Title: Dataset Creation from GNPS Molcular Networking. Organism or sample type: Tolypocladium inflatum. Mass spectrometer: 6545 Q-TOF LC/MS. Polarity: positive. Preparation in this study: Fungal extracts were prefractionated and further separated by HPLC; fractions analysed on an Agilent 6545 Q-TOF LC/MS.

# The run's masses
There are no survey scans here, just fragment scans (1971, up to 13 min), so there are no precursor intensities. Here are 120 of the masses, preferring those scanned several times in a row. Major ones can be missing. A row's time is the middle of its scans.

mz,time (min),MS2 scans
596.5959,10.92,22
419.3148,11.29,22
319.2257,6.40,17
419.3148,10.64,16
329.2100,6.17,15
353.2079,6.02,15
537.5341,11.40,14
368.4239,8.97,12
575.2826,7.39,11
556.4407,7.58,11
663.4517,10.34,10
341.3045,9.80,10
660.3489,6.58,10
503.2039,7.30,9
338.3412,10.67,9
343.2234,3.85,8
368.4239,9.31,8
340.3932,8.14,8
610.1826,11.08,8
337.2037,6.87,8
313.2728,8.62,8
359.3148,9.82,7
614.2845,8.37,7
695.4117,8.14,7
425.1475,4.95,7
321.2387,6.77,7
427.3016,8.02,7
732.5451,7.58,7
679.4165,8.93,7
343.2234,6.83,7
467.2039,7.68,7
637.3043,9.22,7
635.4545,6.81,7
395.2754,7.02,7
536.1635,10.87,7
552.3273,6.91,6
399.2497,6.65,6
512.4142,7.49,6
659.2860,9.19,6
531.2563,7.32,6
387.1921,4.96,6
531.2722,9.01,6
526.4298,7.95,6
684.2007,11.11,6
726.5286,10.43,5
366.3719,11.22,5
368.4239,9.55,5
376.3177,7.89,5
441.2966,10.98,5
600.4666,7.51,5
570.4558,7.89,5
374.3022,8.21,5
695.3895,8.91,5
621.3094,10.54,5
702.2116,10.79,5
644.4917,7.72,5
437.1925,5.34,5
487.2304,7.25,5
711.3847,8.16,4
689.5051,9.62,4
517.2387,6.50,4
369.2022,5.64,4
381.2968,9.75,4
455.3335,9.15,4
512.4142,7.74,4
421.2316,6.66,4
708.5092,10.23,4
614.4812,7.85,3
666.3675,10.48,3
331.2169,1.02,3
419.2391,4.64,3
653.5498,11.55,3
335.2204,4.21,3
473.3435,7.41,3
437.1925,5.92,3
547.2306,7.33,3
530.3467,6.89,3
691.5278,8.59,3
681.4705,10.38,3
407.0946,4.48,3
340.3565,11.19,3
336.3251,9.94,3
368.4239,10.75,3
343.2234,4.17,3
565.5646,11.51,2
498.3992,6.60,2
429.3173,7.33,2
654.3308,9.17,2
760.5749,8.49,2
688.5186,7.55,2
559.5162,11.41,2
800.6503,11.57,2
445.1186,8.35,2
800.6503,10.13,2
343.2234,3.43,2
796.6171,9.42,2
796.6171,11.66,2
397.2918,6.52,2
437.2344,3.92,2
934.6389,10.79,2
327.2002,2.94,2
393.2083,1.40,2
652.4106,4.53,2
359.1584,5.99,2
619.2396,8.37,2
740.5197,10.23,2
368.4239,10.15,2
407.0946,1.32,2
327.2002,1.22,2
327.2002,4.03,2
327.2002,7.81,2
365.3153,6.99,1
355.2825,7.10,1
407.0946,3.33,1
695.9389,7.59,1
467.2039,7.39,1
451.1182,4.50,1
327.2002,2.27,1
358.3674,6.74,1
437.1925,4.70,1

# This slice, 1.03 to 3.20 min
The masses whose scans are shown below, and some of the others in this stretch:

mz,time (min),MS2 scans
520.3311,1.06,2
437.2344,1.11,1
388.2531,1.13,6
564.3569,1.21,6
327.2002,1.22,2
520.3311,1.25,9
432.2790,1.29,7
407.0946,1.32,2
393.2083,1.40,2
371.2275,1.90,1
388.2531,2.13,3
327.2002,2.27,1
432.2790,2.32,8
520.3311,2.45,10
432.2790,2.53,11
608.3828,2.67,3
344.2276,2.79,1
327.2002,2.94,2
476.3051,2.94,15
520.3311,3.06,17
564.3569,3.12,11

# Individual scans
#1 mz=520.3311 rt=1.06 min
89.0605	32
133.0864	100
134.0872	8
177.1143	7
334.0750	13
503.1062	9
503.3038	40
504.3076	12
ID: C22H46O12, seen as [M+NH4]+; assigned to undecaethylene glycol, OCCOCCOCCOCCOCCOCCOCCOCCOCCOCCOCCO. Estimated probability 0.91.
Fragment ions:
- 89.0605 C4H9O2+ from *CCOCCO
- 133.0864 C6H13O3+ from *CCOCCOCCO
- 503.3038 C22H47O12+ loss of NH3
Candidates for C22H46O12 [M+NH4]+, with the chance of each:
- 0.91 undecaethylene glycol, OCCOCCOCCOCCOCCOCCOCCOCCOCCOCCOCCO
- 0.09 not listed

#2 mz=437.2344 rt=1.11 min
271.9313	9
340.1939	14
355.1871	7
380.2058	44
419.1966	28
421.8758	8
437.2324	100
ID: Best ion formula, uncertain: C18H38NaO10+. Another ion of the same compound would help confirm this.

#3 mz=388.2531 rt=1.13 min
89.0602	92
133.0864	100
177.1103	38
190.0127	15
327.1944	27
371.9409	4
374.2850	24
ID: Octaethylene glycol, OCCOCCOCCOCCOCCOCCOCCOCCO or a close isomer (C16H34O9, [M+NH4]+). Estimated probability 0.93. Likely class: Organooxygen compounds.
Fragment ions:
- 89.0602 C4H9O2+
- 133.0864 C6H13O3+
Candidates for C16H34O9 [M+NH4]+, with the chance of each:
- 0.43 Octaethylene glycol, OCCOCCOCCOCCOCCOCCOCCOCCO
- 0.57 not listed

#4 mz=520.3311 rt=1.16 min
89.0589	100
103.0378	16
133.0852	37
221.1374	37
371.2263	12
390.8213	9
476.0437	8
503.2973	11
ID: C22H46O12, seen as [M+NH4]+; assigned to undecaethylene glycol, OCCOCCOCCOCCOCCOCCOCCOCCOCCOCCOCCO. Estimated probability 0.90. Likely class: Organooxygen compounds.
Fragment ions:
- 89.0589 C4H9O2+ from *CCOCCO
- 133.0852 C6H13O3+ from *CCOCCOCCO
- 221.1374 C10H21O5+ from *CCOCCOCCOCCOCCO
- 371.2263 C16H35O9+ from *OCCOCCOCCOCCOCCOCCOCCOCCO
Candidates for C22H46O12 [M+NH4]+, with the chance of each:
- 0.90 undecaethylene glycol, OCCOCCOCCOCCOCCOCCOCCOCCOCCOCCOCCO
- 0.10 not listed

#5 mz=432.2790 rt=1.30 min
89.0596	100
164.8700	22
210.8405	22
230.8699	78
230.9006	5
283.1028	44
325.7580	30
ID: Best ion formula, uncertain: C18H42NO10+. A better scan would help confirm this. Some main peaks are unassigned, so the spectrum may be mixed.

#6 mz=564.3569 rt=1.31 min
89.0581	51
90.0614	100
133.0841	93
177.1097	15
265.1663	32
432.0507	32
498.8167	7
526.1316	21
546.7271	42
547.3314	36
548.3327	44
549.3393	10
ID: Best ion formula, uncertain: C24H54NO13+. Some main peaks are unassigned, so the spectrum may be mixed.

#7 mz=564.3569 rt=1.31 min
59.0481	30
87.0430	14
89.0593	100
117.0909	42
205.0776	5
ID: Likely dodecaethylene glycol, OCCOCCOCCOCCOCCOCCOCCOCCOCCOCCOCCOCCO or a close isomer (C24H50O13, [M+NH4]+). A better scan would help confirm this. Estimated probability 0.71.
Fragment ions:
- 59.0481 C3H7O+
- 87.0430 C4H7O2+
- 89.0593 C4H9O2+
- 117.0909 C6H13O2+
Candidates for C24H50O13 [M+NH4]+, with the chance of each:
- 0.26 dodecaethylene glycol, OCCOCCOCCOCCOCCOCCOCCOCCOCCOCCOCCOCCO
- 0.74 not listed

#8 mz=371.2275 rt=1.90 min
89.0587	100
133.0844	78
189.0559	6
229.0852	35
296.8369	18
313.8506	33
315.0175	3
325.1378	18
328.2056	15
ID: Best ion formula, uncertain: C16H35O9+. Another ion of the same compound would help confirm this. Some main peaks are unassigned, so the spectrum may be mixed.

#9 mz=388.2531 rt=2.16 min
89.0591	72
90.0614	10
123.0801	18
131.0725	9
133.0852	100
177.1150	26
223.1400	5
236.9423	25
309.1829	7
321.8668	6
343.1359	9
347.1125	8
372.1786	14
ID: Composition C16H38NO9+; not identified further. Estimated probability 1.00.
Fragment ions:
- 89.0591 C4H9O2+
- 123.0801 C8H11O+
- 133.0852 C6H13O3+
- 177.1150 C11H15NO+•

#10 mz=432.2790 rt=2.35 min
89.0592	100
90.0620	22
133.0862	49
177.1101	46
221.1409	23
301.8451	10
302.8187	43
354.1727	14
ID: Composition C18H42NO10+; not identified further. Estimated probability 0.91.
Fragment ions:
- 89.0592 C4H9O2+
- 133.0862 C6H13O3+
- 221.1409 C13H19NO2+•

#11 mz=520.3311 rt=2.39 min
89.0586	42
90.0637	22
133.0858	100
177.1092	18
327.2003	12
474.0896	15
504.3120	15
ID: C22H46O12, seen as [M+NH4]+; assigned to undecaethylene glycol, OCCOCCOCCOCCOCCOCCOCCOCCOCCOCCOCCO. Estimated probability 0.91.
Fragment ions:
- 89.0586 C4H9O2+ from *CCOCCO
- 133.0858 C6H13O3+ from *CCOCCOCCO
- 327.2003 C14H31O8+ from *OCCOCCOCCOCCOCCOCCOCCO
Candidates for C22H46O12 [M+NH4]+, with the chance of each:
- 0.91 undecaethylene glycol, OCCOCCOCCOCCOCCOCCOCCOCCOCCOCCOCCO
- 0.09 not listed

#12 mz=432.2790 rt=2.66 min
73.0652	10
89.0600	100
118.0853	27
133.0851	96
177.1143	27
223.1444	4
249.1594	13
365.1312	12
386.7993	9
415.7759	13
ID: Composition C18H42NO10+; not identified further. Estimated probability 1.00. Likely class: Organooxygen compounds.
Fragment ions:
- 73.0652 C4H9O+
- 89.0600 C4H9O2+
- 133.0851 C6H13O3+
- 177.1143 C11H15NO+•

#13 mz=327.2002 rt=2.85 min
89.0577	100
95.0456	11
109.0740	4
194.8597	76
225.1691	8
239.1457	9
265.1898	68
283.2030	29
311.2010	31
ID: Best ion formula, uncertain: C14H31O8+. Some main peaks are unassigned, so the spectrum may be mixed.

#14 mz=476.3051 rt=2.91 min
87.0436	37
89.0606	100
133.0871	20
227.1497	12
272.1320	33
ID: Composition C20H46NO11+; not identified further. Estimated probability 0.96. Likely class: Organooxygen compounds.
Fragment ions:
- 87.0436 C4H7O2+
- 89.0606 C4H9O2+
- 272.1320 C9H22NO8+

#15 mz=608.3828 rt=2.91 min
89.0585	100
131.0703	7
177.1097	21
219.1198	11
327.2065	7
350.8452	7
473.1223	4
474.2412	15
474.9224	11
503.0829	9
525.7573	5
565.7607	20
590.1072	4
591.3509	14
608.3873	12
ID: Best ion formula, uncertain: C26H58NO14+.

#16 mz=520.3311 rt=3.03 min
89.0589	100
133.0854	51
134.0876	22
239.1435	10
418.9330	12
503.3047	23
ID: C22H46O12, seen as [M+NH4]+; assigned to undecaethylene glycol, OCCOCCOCCOCCOCCOCCOCCOCCOCCOCCOCCO. Estimated probability 0.92. Likely class: Organooxygen compounds.
Fragment ions:
- 89.0589 C4H9O2+ from *CCOCCO
- 133.0854 C6H13O3+ from *CCOCCOCCO
- 239.1435 C17H19O+
- 503.3047 C22H47O12+ loss of NH3
Candidates for C22H46O12 [M+NH4]+, with the chance of each:
- 0.92 undecaethylene glycol, OCCOCCOCCOCCOCCOCCOCCOCCOCCOCCOCCO
- 0.08 not listed

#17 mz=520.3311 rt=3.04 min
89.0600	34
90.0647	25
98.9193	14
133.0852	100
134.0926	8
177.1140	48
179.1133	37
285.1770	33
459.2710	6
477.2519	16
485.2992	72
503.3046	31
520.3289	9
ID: Composition C22H50NO12+; not identified further. Estimated probability 0.91.
Fragment ions:
- 89.0600 C4H9O2+
- 133.0852 C6H13O3+
- 177.1140 C11H15NO+•
- 503.3046 C22H47O12+ loss of NH3
- 520.3289 C22H50NO12+ (precursor)

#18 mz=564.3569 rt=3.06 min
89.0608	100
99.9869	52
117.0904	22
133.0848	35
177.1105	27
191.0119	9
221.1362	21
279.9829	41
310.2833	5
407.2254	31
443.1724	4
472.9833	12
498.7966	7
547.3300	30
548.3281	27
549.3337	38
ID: Best ion formula, uncertain: C24H54NO13+.

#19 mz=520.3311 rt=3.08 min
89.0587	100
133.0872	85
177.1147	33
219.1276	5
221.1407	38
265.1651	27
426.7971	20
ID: Composition C22H50NO12+; not identified further. Estimated probability 0.98. Likely class: Organooxygen compounds.
Fragment ions:
- 89.0587 C4H9O2+
- 177.1147 C11H15NO+•
- 221.1407 C13H19NO2+•
- 265.1651 C12H25O6+

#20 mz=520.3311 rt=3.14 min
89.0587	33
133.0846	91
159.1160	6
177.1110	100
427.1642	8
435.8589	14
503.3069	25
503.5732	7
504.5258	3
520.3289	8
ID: C22H46O12, seen as [M+NH4]+; assigned to undecaethylene glycol, OCCOCCOCCOCCOCCOCCOCCOCCOCCOCCOCCO. Estimated probability 0.94. Likely class: Organooxygen compounds.
Fragment ions:
- 89.0587 C4H9O2+ from *CCOCCO
- 159.1160 C12H15+
- 177.1110 C8H17O4+ from *CCOCCOCCOCCO
- 503.3069 C22H47O12+ loss of NH3
- 520.3289 C22H50NO12+ (precursor)
Candidates for C22H46O12 [M+NH4]+, with the chance of each:
- 0.94 undecaethylene glycol, OCCOCCOCCOCCOCCOCCOCCOCCOCCOCCOCCO
- 0.06 not listed

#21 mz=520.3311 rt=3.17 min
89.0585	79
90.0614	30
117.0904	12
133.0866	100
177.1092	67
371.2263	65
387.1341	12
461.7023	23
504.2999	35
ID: Composition C22H50NO12+; not identified further. Estimated probability 0.96.
Fragment ions:
- 117.0904 C6H13O2+
- 133.0866 C6H13O3+
- 371.2263 C16H35O9+
- 504.2999 C21H46NO12+ loss of CH4

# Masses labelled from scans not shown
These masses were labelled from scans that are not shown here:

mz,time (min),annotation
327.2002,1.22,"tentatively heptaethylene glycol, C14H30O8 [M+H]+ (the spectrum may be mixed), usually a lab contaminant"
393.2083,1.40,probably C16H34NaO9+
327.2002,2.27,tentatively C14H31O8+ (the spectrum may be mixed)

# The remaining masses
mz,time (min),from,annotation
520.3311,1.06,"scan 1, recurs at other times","undecaethylene glycol, C22H46O12 [M+NH4]+, usually a lab contaminant (perhaps background, or a peak's tail)"
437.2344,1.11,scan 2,tentatively C18H38NaO10+
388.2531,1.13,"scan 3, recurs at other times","Octaethylene glycol or an isomer, C16H34O9 [M+NH4]+, usually a lab contaminant (perhaps background, or a peak's tail)"
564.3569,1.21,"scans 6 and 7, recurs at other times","likely dodecaethylene glycol or an isomer, C24H50O13 [M+NH4]+, usually a lab contaminant (perhaps background, or a peak's tail)"
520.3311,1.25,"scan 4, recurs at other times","undecaethylene glycol, C22H46O12 [M+NH4]+, usually a lab contaminant (perhaps background, or a peak's tail)"
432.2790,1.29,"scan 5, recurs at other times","tentatively C18H42NO10+ (the spectrum may be mixed) (perhaps background, or a peak's tail)"
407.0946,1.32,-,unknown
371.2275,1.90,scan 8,tentatively C16H35O9+ (the spectrum may be mixed)
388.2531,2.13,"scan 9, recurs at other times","C16H38NO9+ (perhaps background, or a peak's tail)"
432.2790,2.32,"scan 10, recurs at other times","C18H42NO10+ (perhaps background, or a peak's tail)"
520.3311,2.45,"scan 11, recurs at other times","undecaethylene glycol, C22H46O12 [M+NH4]+, usually a lab contaminant (perhaps background, or a peak's tail)"
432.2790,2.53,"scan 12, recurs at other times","C18H42NO10+ (perhaps background, or a peak's tail)"
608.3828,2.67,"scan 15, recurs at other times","tentatively C26H58NO14+ (perhaps background, or a peak's tail)"
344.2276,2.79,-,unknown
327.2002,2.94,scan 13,tentatively C14H31O8+ (the spectrum may be mixed)
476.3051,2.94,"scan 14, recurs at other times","C20H46NO11+ (perhaps background, or a peak's tail)"
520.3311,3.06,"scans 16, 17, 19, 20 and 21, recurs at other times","undecaethylene glycol, C22H46O12 [M+NH4]+, usually a lab contaminant (perhaps background, or a peak's tail)"
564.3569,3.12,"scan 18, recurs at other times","tentatively C24H54NO13+ (perhaps background, or a peak's tail)"